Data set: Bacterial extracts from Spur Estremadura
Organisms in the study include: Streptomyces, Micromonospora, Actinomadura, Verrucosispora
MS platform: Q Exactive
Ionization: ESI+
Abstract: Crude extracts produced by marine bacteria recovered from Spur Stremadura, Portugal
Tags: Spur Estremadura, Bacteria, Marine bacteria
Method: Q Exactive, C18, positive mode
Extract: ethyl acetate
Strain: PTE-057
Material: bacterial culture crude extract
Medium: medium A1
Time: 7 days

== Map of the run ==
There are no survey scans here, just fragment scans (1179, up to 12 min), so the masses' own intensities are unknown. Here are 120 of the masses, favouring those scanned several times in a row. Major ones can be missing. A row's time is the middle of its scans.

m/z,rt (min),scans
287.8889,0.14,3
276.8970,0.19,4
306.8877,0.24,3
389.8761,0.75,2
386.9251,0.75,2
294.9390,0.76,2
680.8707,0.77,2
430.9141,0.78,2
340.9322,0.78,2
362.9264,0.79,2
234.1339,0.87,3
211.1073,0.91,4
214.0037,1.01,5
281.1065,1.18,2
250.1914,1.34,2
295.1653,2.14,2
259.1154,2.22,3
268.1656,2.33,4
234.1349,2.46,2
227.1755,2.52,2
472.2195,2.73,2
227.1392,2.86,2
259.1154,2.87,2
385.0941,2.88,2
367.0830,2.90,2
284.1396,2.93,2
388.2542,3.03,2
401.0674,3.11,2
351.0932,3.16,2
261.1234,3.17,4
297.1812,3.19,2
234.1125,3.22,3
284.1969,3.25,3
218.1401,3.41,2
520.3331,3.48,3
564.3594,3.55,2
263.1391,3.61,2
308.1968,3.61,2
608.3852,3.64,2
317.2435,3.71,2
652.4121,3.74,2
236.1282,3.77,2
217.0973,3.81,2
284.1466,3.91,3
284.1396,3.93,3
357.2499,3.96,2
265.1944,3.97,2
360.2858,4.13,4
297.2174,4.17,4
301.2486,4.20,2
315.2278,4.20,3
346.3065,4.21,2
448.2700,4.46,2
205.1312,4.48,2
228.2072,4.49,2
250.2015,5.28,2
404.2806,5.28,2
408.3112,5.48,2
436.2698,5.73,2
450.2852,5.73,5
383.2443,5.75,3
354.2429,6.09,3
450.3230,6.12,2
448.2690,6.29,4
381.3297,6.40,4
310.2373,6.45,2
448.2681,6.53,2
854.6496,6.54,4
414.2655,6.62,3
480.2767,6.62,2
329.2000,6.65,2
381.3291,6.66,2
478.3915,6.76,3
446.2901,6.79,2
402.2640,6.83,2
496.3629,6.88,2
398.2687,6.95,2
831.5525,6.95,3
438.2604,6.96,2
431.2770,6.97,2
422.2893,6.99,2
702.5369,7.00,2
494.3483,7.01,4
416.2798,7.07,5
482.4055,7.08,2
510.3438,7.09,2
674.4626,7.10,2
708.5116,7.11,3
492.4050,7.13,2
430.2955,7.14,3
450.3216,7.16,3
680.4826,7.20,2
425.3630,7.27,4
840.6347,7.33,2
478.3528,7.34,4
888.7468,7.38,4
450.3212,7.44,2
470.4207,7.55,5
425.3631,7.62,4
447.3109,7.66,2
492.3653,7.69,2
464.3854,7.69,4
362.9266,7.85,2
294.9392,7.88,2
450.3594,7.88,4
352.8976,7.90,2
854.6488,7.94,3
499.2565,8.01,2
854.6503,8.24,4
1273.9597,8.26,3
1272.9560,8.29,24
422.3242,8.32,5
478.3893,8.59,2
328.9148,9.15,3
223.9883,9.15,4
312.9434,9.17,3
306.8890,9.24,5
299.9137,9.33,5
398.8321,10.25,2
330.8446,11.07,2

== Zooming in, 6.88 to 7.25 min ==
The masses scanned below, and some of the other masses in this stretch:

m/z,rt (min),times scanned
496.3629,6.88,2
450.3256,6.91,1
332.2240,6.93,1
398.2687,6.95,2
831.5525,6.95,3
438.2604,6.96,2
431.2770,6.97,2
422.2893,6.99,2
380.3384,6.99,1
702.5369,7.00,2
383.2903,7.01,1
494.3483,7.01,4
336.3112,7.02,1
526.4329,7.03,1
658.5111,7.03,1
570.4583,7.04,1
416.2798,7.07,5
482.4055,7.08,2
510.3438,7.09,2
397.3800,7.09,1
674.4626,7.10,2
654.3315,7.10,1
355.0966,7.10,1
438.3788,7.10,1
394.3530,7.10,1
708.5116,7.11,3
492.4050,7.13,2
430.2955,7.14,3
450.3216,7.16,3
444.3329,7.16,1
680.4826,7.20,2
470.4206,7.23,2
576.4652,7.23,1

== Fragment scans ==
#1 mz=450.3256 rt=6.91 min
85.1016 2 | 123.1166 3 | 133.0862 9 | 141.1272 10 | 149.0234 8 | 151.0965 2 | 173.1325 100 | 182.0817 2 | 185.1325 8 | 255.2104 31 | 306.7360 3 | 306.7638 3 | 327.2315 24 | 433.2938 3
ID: By mass alone: 173.1325 C13H17+, 133.0862 C6H13O3+. Formula: undetermined. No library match.

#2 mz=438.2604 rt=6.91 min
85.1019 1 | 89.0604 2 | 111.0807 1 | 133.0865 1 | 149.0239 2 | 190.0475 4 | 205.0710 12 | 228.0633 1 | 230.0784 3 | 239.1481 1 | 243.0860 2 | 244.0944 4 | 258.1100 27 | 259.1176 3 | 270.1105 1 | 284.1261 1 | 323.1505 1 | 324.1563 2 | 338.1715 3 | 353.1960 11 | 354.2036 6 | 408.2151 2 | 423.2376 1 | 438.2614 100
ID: Tentatively Piericidin-A1-CD, CC=C(C)C(O)C(C)C=C(C)C=CCC(C)=CCc1[nH]c(OC)c(OC)c(=O)c1C (C25H37NO4, [M+Na]+). Class: Prenol lipids.
Candidates for C25H37NO4 [M+Na]+, with the chance of each:
- Piericidin-A1-CD, CC=C(C)C(O)C(C)C=C(C)C=CCC(C)=CCc1[nH]c(OC)c(OC)c(=O)c1C (51%)
- CC=C(C)C(O)C(C)C=CC(C)=CCC(C)=CCc1[nH]c(OC)c(OC)c(=O)c1C (9%)
- CC=CC(OC)C(C)C=C(C)C=CCC(C)=CCc1[nH]c(OC)c(OC)c(=O)c1C (5%)
- something else (35%)
Assigned peaks:
- 438.2614 C25H37NNaO4+ precursor
- 408.2151 C23H31NNaO4+ (C2H6 lost)
- 354.2036 C20H29NNaO3+ (C5H8O lost)
- 353.1960 C20H28NNaO3+•
- 338.1715 C19H25NNaO3+
- 324.1563 C18H23NNaO3+
- 259.1176 C13H18NNaO3+•
- 258.1100 C13H17NNaO3+
- 244.0944 C12H15NNaO3+
- 230.0784 C11H13NNaO3+
- 205.0710 C9H12NNaO3+•
- 190.0475 C8H9NNaO3+
- 149.0239 C8H5O3+
- 85.1019 C6H13+

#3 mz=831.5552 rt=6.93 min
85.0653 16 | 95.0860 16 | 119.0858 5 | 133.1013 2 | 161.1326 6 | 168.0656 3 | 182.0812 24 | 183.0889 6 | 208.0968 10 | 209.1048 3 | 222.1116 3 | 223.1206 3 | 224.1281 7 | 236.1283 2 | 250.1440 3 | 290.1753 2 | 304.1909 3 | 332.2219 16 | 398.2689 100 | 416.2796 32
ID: Comes out with scan 2, and together they fit one molecule, C25H37NO4, as [M+Na]+ there and [2M+H]+ here. The ion is then C50H75N2O8+.
Assigned peaks:
- 416.2796 C25H38NO4+
- 398.2689 C25H36NO3+
- 332.2219 C20H30NO3+
- 224.1281 C12H18NO3+
- 208.0968 C11H14NO3+
- 182.0812 C9H12NO3+
- 161.1326 C12H17+
- 119.0858 C9H11+
- 95.0860 C7H11+
- 85.0653 C5H9O+

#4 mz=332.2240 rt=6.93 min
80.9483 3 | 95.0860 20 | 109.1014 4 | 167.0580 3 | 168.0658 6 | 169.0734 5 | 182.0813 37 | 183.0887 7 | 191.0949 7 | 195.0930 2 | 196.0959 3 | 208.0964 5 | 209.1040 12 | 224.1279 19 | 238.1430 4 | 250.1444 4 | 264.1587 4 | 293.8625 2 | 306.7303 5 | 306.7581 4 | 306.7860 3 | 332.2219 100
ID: Best ion formula, uncertain: C20H30NO3+.
Assigned peaks:
- 332.2219 C20H30NO3+ precursor
- 264.1587 C15H22NO3+ (C5H8 lost)
- 250.1444 C14H20NO3+ (C6H10 lost)
- 238.1430 C13H20NO3+ (C7H10 lost)
- 224.1279 C12H18NO3+
- 209.1040 C11H15NO3+•
- 208.0964 C11H14NO3+
- 191.0949 C11H13NO2+•
- 183.0887 C9H13NO3+•
- 182.0813 C9H12NO3+
- 169.0734 C8H11NO3+•
- 168.0658 C8H10NO3+
- 109.1014 C8H13+
- 95.0860 C7H11+

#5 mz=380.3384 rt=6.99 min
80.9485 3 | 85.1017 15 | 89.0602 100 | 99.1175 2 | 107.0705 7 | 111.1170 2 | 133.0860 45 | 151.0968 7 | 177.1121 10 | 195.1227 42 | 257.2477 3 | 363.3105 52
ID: Likely 3,6,9,12-Tetraoxatetracosan-1-ol, CCCCCCCCCCCCOCCOCCOCCOCCO or a close isomer (C20H42O5, [M+NH4]+). Class: Organooxygen compounds.
Assigned peaks:
- 363.3105 C20H43O5+ (NH3 lost)
- 195.1227 C8H19O5+
- 151.0968 C6H15O4+
- 107.0705 C4H11O3+
- 85.1017 C6H13+

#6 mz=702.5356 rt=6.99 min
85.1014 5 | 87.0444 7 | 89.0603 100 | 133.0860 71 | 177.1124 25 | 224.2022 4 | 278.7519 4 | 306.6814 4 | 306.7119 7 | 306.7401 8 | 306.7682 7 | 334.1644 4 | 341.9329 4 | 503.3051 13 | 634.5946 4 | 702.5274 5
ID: C35H76NO12+; most likely C35H72O12 as [M+NH4]+. No structure assigned. Class: Organooxygen compounds.
Candidates for C35H72O12 [M+NH4]+, with the chance of each:
- CCCCCCCCCCCCCOCCOCCOCCOCCOCCOCCOCCOCCOCCOCCOCCO (46%)
- CC(C)CCCCCCCCCCOCCOCCOCCOCCOCCOCCOCCOCCOCCOCCOCCO (4%)
- something else (50%)
Assigned peaks:
- 503.3051 C22H47O12+
- 177.1124 C8H17O4+
- 133.0860 C6H13O3+
- 89.0603 C4H9O2+
- 87.0444 C4H7O2+
- 85.1014 C6H13+

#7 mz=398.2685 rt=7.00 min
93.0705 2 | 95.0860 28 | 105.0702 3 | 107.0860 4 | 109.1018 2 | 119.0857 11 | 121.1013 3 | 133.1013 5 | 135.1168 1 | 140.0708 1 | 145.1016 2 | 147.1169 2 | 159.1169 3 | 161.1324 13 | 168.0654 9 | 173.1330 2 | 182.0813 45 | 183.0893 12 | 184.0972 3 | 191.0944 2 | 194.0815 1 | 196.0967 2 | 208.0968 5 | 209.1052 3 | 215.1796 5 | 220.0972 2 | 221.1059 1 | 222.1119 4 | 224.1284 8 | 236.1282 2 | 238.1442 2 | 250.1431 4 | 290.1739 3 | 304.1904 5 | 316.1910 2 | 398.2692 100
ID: Likely Piericidin-A1-CD, CC=C(C)C(O)C(C)C=C(C)C=CCC(C)=CCc1[nH]c(OC)c(OC)c(=O)c1C or a close isomer (C25H37NO4, [M+H-H2O]+). Class: Prenol lipids.
Candidates, with the chance of each:
- Piericidin-A1-CD, CC=C(C)C(O)C(C)C=C(C)C=CCC(C)=CCc1[nH]c(OC)c(OC)c(=O)c1C as [M+H-H2O]+ (34%)
- CC=C(C)C(O)C(C)C=CC(C)=CCC(C)=CCc1[nH]c(OC)c(OC)c(=O)c1C as [M+H-H2O]+ (8%)
- COc1[nH]c(CC=C(C)CC=CC(C)=CC(C)C=C(C)C(C)O)c(C)c(=O)c1OC as [M+H-H2O]+ (7%)
- COc1[nH]c(CC=C(C)CC=CC(C)=CC(C)C=CC(C)OC)c(C)c(=O)c1OC as [M+H-H2O]+ (6%)
- CC=C(C)C=C(C)C=C(C)C=CCC(C)=CCc1[nH]c(OC)c(OC)c(=O)c1C as [M+H]+ (in silico) (3%)
- something else (42%)
Assigned peaks:
- 398.2692 C25H36NO3+ precursor
- 304.1904 C18H26NO3+ (C7H10 lost)
- 250.1431 C14H20NO3+
- 236.1282 C13H18NO3+
- 224.1284 C12H18NO3+
- 222.1119 C12H16NO3+
- 215.1796 C16H23+
- 208.0968 C11H14NO3+
- 196.0967 C10H14NO3+
- 184.0972 C9H14NO3+
- 183.0893 C9H13NO3+•
- 182.0813 C9H12NO3+
- 173.1330 C13H17+
- 168.0654 C8H10NO3+
- 161.1324 C12H17+
- 159.1169 C12H15+
- 147.1169 C11H15+
- 145.1016 C11H13+
- 133.1013 C10H13+
- 121.1013 C9H13+
- 119.0857 C9H11+
- 109.1018 C8H13+
- 107.0860 C8H11+
- 105.0702 C8H9+
- 95.0860 C7H11+
- 93.0705 C7H9+

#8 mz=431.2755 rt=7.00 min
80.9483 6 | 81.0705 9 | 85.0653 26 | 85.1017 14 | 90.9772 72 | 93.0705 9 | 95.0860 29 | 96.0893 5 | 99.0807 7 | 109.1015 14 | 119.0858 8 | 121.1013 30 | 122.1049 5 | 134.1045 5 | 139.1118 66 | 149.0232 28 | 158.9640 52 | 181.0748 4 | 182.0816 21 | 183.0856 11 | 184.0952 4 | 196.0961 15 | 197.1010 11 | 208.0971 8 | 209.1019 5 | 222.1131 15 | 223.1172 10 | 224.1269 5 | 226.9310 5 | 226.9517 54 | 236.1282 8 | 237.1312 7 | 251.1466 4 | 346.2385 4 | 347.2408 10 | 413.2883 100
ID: Best ion formula, uncertain: C24H40NaO5+. Another ion of the same compound would help confirm this. Some main peaks are unassigned, so the spectrum may be mixed.

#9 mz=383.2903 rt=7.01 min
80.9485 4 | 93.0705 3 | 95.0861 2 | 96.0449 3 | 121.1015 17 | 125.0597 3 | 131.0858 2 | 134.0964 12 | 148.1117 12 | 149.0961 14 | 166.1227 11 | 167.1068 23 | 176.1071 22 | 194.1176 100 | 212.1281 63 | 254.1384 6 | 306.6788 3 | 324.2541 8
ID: C21H39N2O4+; most likely C21H35NO4 as [M+NH4]+. No structure assigned.
Assigned peaks:
- 324.2541 C19H34NO3+ (C2H5NO lost)
- 254.1384 C13H20NO4+
- 212.1281 C11H18NO3+
- 194.1176 C11H16NO2+
- 176.1071 C11H14NO+
- 167.1068 C10H15O2+
- 166.1227 C10H16NO+
- 149.0961 C10H13O+
- 148.1117 C10H14N+
- 134.0964 C9H12N+
- 121.1015 C9H13+

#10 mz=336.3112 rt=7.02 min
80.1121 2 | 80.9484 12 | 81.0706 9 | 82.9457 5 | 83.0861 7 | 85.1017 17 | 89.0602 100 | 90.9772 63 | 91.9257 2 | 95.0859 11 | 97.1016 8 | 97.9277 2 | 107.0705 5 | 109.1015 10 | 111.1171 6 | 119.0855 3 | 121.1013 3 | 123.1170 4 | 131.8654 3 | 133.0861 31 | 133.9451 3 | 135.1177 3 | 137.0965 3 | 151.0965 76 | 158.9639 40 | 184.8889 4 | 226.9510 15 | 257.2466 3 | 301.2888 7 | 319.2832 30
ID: [M+NH4]+ of C18H38O4; a weak lead is Triethylene Glycol Monododecyl Ether, CCCCCCCCCCCCOCCOCCOCCO or something close to it.
Assigned peaks:
- 319.2832 C18H39O4+ (NH3 lost)
- 151.0965 C6H15O4+
- 123.1170 C9H15+
- 111.1171 C8H15+
- 109.1015 C8H13+
- 107.0705 C4H11O3+
- 97.1016 C7H13+
- 95.0859 C7H11+
- 85.1017 C6H13+
- 83.0861 C6H11+
- 81.0706 C6H9+

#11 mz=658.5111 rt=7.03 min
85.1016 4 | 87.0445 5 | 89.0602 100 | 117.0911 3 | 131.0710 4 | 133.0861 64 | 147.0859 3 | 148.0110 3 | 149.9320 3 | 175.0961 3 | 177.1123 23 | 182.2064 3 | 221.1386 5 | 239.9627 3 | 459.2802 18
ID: C33H72NO11+; most likely C33H68O11 as [M+NH4]+. No structure assigned. Class: Organooxygen compounds.
Candidates for C33H68O11 [M+NH4]+, with the chance of each:
- C13-Alcohol-10-ethoxylate, CCCCCCCCCCCCCOCCOCCOCCOCCOCCOCCOCCOCCOCCOCCO (23%)
- CCCCCCCCCCCC(C)OCCOCCOCCOCCOCCOCCOCCOCCOCCOCCO (20%)
- CC(C)CCCCCCCCCCOCCOCCOCCOCCOCCOCCOCCOCCOCCOCCO (5%)
- something else (52%)
Assigned peaks:
- 459.2802 C20H43O11+
- 221.1386 C10H21O5+
- 177.1123 C8H17O4+
- 133.0861 C6H13O3+
- 131.0710 C6H11O3+
- 89.0602 C4H9O2+
- 87.0445 C4H7O2+

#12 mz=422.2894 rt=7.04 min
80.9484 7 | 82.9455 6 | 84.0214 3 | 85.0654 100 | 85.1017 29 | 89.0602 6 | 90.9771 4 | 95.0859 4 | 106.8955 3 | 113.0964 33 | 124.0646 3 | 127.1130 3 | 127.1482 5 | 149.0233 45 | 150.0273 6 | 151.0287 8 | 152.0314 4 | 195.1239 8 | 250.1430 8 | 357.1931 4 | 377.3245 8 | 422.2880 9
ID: C24H40NO5+; most likely C24H36O5 as [M+NH4]+. No structure assigned.
Assigned peaks:
- 422.2880 C24H40NO5+ precursor
- 250.1430 C14H20NO3+
- 195.1239 C8H19O5+
- 149.0233 C8H5O3+
- 127.1482 C9H19+
- 113.0964 C7H13O+
- 95.0859 C7H11+
- 85.1017 C6H13+
- 85.0654 C5H9O+

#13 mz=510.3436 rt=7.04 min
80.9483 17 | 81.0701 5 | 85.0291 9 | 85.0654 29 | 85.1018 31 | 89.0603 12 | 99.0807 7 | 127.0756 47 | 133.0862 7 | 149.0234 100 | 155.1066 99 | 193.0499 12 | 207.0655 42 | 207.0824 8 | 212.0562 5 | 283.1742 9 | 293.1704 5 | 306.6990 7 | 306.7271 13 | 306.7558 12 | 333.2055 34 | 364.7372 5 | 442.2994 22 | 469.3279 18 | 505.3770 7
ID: Best ion formula, uncertain: C28H48NO7+.
Assigned peaks:
- 333.2055 C20H29O4+
- 283.1742 C12H27O7+
- 212.0562 C9H10NO5+
- 207.0655 C11H11O4+
- 193.0499 C10H9O4+
- 155.1066 C9H15O2+
- 149.0234 C8H5O3+
- 127.0756 C7H11O2+
- 99.0807 C6H11O+
- 85.1018 C6H13+
- 85.0654 C5H9O+
- 85.0291 C4H5O2+
- 81.0701 C6H9+

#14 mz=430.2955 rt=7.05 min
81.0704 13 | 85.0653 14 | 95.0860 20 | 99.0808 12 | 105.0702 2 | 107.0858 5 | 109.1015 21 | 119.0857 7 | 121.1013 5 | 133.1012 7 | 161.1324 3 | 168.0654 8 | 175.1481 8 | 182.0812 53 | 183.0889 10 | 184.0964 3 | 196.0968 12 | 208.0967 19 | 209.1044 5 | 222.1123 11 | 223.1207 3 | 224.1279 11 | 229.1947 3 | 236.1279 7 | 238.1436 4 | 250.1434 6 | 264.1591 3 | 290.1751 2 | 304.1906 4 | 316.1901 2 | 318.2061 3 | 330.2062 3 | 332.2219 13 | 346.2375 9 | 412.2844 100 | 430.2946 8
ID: C26H40NO4+; most likely C26H39NO4 as [M+H]+. No structure assigned. Class: Prenol lipids.
Candidates for C26H39NO4 [M+H]+, with the chance of each:
- Piericidin A5, CCC=C(C)C(O)C(C)C=C(C)C=CCC(C)=CCc1[nH]c(OC)c(OC)c(=O)c1C (14%)
- CC=C(C)C(O)C(C)C=C(C=CCC(C)=CCc1[nH]c(OC)c(OC)c(=O)c1C)CC (6%)
- Piericidin B, CC=C(C)C(OC)C(C)C=C(C)C=CCC(C)=CCc1nc(OC)c(OC)c(O)c1C (5%)
- Piericidin-A2, CC=C(C)C(O)C(C)C=C(C)C=C(C)CC(C)=CCc1nc(OC)c(OC)c(O)c1C (5%)
- something else (70%)
Assigned peaks:
- 430.2946 C26H40NO4+ precursor
- 412.2844 C26H38NO3+ (H2O lost)
- 346.2375 C21H32NO3+ (C5H8O lost)
- 332.2219 C20H30NO3+ (C6H10O lost)
- 250.1434 C14H20NO3+
- 238.1436 C13H20NO3+
- 236.1279 C13H18NO3+
- 224.1279 C12H18NO3+
- 222.1123 C12H16NO3+
- 208.0967 C11H14NO3+
- 196.0968 C10H14NO3+
- 183.0889 C9H13NO3+•
- 182.0812 C9H12NO3+
- 175.1481 C13H19+
- 168.0654 C8H10NO3+
- 133.1012 C10H13+
- 121.1013 C9H13+
- 119.0857 C9H11+
- 109.1015 C8H13+
- 107.0858 C8H11+
- 99.0808 C6H11O+
- 95.0860 C7H11+
- 85.0653 C5H9O+
- 81.0704 C6H9+

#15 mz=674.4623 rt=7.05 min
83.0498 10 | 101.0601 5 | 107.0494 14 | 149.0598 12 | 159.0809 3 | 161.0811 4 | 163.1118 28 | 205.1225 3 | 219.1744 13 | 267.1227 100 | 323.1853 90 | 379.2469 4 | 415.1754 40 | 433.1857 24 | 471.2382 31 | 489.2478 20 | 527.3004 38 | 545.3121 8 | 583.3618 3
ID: [M+NH4]+ of C39H60O8, probably CC(C)(C)c1cc(CCC(=O)OCC(CO)(CO)COC(=O)CCc2cc(C(C)(C)C)c(O)c(C(C)(C)C)c2)cc(C(C)(C)C)c1O. Class: Benzene and substituted derivatives.
Candidates for C39H60O8 [M+NH4]+, with the chance of each:
- CC(C)(C)c1cc(CCC(=O)OCC(CO)(CO)COC(=O)CCc2cc(C(C)(C)C)c(O)c(C(C)(C)C)c2)cc(C(C)(C)C)c1O (77%)
- something else (23%)
Assigned peaks:
- 545.3121 C31H45O8+
- 489.2478 C27H37O8+
- 433.1857 C23H29O8+
- 379.2469 C22H35O5+
- 323.1853 C18H27O5+
- 267.1227 C14H19O5+
- 219.1744 C15H23O+ (*Cc1cc(C(C)(C)C)c(O)c(C(C)(C)C)c1)
- 163.1118 C11H15O+
- 161.0811 C7H13O4+
- 149.0598 C9H9O2+
- 107.0494 C7H7O+ hydroxybenzyl
- 101.0601 C5H9O2+
- 83.0498 C5H7O+

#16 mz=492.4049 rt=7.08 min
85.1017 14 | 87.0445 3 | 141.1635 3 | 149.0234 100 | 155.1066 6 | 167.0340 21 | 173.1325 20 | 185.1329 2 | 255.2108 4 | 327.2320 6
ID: Best ion formula, uncertain: C30H54NO4+. A better scan would help confirm this.
Candidates for C30H50O4 [M+NH4]+, with the chance of each:
- Diundecyl phthalate, CCCCCCCCCCCOC(=O)c1ccccc1C(=O)OCCCCCCCCCCC (12%)
- something else (88%)
Assigned peaks:
- 173.1325 C13H17+
- 167.0340 C8H7O4+
- 155.1066 C9H15O2+
- 149.0234 C8H5O3+
- 85.1017 C6H13+

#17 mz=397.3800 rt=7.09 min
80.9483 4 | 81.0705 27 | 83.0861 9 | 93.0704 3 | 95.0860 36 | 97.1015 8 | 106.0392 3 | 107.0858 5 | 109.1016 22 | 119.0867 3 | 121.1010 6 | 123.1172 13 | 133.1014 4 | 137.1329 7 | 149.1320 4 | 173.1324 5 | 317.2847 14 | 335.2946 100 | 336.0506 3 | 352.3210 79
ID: By mass alone: 173.1324 C13H17+, 137.1329 C10H17+, 123.1172 C9H15+, 121.1010 C9H13+, 109.1016 C8H13+, 107.0858 C8H11+, 97.1015 C7H13+, 95.0860 C7H11+, 83.0861 C6H11+, 81.0705 C6H9+. Ranked ion formulas (unconfirmed): C24H49N2O2+, score 0.23. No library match.

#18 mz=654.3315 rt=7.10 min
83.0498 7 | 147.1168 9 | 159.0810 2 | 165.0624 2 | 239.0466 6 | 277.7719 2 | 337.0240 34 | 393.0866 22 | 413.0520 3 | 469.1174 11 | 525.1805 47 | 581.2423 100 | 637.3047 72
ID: Tentatively CC(C)(C)c1ccc(OP2(=O)OCC3(CO2)COP(=O)(Oc2ccc(C(C)(C)C)cc2C(C)(C)C)OC3)c(C(C)(C)C)c1 (C33H50O8P2, [M+NH4]+). Class: Organic phosphoric acids and derivatives.
Candidates for C33H50O8P2 [M+NH4]+, with the chance of each:
- CC(C)(C)c1ccc(OP2(=O)OCC3(CO2)COP(=O)(Oc2ccc(C(C)(C)C)cc2C(C)(C)C)OC3)c(C(C)(C)C)c1 (66%)
- something else (34%)
Assigned peaks:
- 637.3047 C33H51O8P2+ (NH3 lost)
- 581.2423 C29H43O8P2+ (C4H11N lost)
- 525.1805 C25H35O8P2+
- 469.1174 C21H27O8P2+
- 393.0866 C15H23O8P2+
- 337.0240 C11H15O8P2+
- 239.0466 C11H12O4P+
- 147.1168 C11H15+
- 83.0498 C5H7O+

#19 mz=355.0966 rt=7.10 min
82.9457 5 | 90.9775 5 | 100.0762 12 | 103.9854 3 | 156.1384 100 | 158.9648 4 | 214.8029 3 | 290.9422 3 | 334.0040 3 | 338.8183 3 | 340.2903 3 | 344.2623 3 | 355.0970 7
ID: By mass alone: 100.0762 C5H10NO+. Ranked ion formulas (unconfirmed): C17H21Cl2N2O2+, score 0.11. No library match.

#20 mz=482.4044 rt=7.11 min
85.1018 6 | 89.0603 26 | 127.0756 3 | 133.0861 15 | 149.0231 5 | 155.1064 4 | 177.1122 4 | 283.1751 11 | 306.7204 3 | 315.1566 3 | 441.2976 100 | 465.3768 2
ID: C25H56NO7+; most likely C25H52O7 as [M+NH4]+. No structure assigned. Some main peaks are unassigned, so the spectrum may be mixed.

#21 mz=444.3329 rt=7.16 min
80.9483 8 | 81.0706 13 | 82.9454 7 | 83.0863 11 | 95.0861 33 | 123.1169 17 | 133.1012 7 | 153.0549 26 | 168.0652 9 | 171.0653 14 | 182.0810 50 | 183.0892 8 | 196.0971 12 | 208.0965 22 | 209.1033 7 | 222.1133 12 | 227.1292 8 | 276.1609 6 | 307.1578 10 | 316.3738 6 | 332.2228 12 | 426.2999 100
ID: Best ion formula, uncertain: C24H46NO6+.
Assigned peaks:
- 426.2999 C24H42O6+•
- 227.1292 C12H19O4+
- 222.1133 C12H16NO3+
- 209.1033 C8H17O6+
- 208.0965 C11H14NO3+
- 196.0971 C10H14NO3+
- 182.0810 C9H12NO3+
- 171.0653 C8H11O4+
- 168.0652 C8H10NO3+
- 153.0549 C8H9O3+
- 133.1012 C10H13+
- 123.1169 C9H15+
- 95.0861 C7H11+
- 83.0863 C6H11+
- 81.0706 C6H9+

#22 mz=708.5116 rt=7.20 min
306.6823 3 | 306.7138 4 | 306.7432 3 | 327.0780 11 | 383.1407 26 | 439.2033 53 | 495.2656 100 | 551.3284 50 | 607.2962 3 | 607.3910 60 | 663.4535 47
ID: Neutral losses: C2H7N to 663.4535. Ranked ion formulas (unconfirmed): C44H71NO4P+, score 0.15. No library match.

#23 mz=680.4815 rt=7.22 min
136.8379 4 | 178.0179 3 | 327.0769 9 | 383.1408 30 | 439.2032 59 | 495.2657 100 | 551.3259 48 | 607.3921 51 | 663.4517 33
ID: [M+NH4]+ of C42H63O4P, probably Tris(2,4-di-tert-butylphenyl)phosphate, CC(C)(C)c1ccc(OP(=O)(Oc2ccc(C(C)(C)C)cc2C(C)(C)C)Oc2ccc(C(C)(C)C)cc2C(C)(C)C)c(C(C)(C)C)c1.
Candidates for C42H63O4P [M+NH4]+, with the chance of each:
- Tris(2,4-di-tert-butylphenyl)phosphate, CC(C)(C)c1ccc(OP(=O)(Oc2ccc(C(C)(C)C)cc2C(C)(C)C)Oc2ccc(C(C)(C)C)cc2C(C)(C)C)c(C(C)(C)C)c1 (75%)
- something else (25%)
Assigned peaks:
- 663.4517 C42H64O4P+ (NH3 lost)
- 607.3921 C38H56O4P+ (C4H11N lost)
- 495.2657 C30H40O4P+
- 439.2032 C26H32O4P+
- 383.1408 C22H24O4P+
- 327.0769 C18H16O4P+

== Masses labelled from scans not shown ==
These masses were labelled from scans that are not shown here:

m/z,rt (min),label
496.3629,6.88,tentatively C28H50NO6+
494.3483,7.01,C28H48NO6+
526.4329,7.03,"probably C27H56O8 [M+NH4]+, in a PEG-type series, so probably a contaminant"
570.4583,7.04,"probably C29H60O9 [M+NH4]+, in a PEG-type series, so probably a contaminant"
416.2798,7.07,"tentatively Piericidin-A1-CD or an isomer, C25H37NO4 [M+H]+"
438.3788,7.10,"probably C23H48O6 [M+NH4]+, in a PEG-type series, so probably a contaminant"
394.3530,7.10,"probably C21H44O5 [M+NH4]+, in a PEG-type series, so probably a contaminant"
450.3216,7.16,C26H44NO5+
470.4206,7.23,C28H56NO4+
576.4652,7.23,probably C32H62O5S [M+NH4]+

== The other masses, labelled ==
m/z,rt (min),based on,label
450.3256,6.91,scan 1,no label
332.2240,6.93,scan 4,tentatively C20H30NO3+
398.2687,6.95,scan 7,"likely Piericidin-A1-CD or an isomer, C25H37NO4 [M+H-H2O]+"
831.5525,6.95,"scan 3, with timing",probably [2M+H]+ of the molecule that gives 398.2687 (likely Piericidin-A1-CD or an isomer)
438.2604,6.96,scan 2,"tentatively Piericidin-A1-CD, C25H37NO4 [M+Na]+"
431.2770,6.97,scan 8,tentatively C24H40NaO5+ (the spectrum may be mixed)
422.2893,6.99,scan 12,probably C24H36O5 [M+NH4]+
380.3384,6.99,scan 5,"likely 3,6,9,12-Tetraoxatetracosan-1-ol or an isomer, C20H42O5 [M+NH4]+, usually a lab contaminant"
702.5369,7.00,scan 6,probably C35H72O12 [M+NH4]+
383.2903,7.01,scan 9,probably C21H35NO4 [M+NH4]+
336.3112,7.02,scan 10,"tentatively Triethylene Glycol Monododecyl Ether or an isomer, C18H38O4 [M+NH4]+, usually a lab contaminant"
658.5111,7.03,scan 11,probably C33H68O11 [M+NH4]+
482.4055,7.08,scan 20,"probably C25H52O7 [M+NH4]+ (the spectrum may be mixed), in a PEG-type series, so probably a contaminant"
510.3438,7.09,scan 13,tentatively C28H48NO7+
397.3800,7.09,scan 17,no label
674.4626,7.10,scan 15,"likely CC(C)(C)c1cc(CCC(=O)OCC(CO)(CO)COC(=O)CCc2cc(C(C)(C)C)c(O)c(C(C)(C)C)c2)cc(C(C)(C)C)c1O, C39H60O8 [M+NH4]+, usually a lab contaminant"
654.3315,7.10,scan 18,"tentatively CC(C)(C)c1ccc(OP2(=O)OCC3(CO2)COP(=O)(Oc2ccc(C(C)(C)C)cc2C(C)(C)C)OC3)c(C(C)(C)C)c1, C33H50O8P2 [M+NH4]+, usually a lab contaminant"
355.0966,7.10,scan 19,no label
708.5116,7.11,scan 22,no label
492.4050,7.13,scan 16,tentatively C30H54NO4+
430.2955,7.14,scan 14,probably C26H39NO4 [M+H]+
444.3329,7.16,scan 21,tentatively C24H46NO6+
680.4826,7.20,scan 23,"likely Tris(2,4-di-tert-butylphenyl)phosphate, C42H63O4P [M+NH4]+, usually a lab contaminant"

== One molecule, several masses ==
- At 6.95 min, 2 masses probably come from one molecule, likely Piericidin-A1-CD or an isomer (C25H37NO4): 398.2687 [M+H-H2O]+ and 831.5525 [2M+H]+.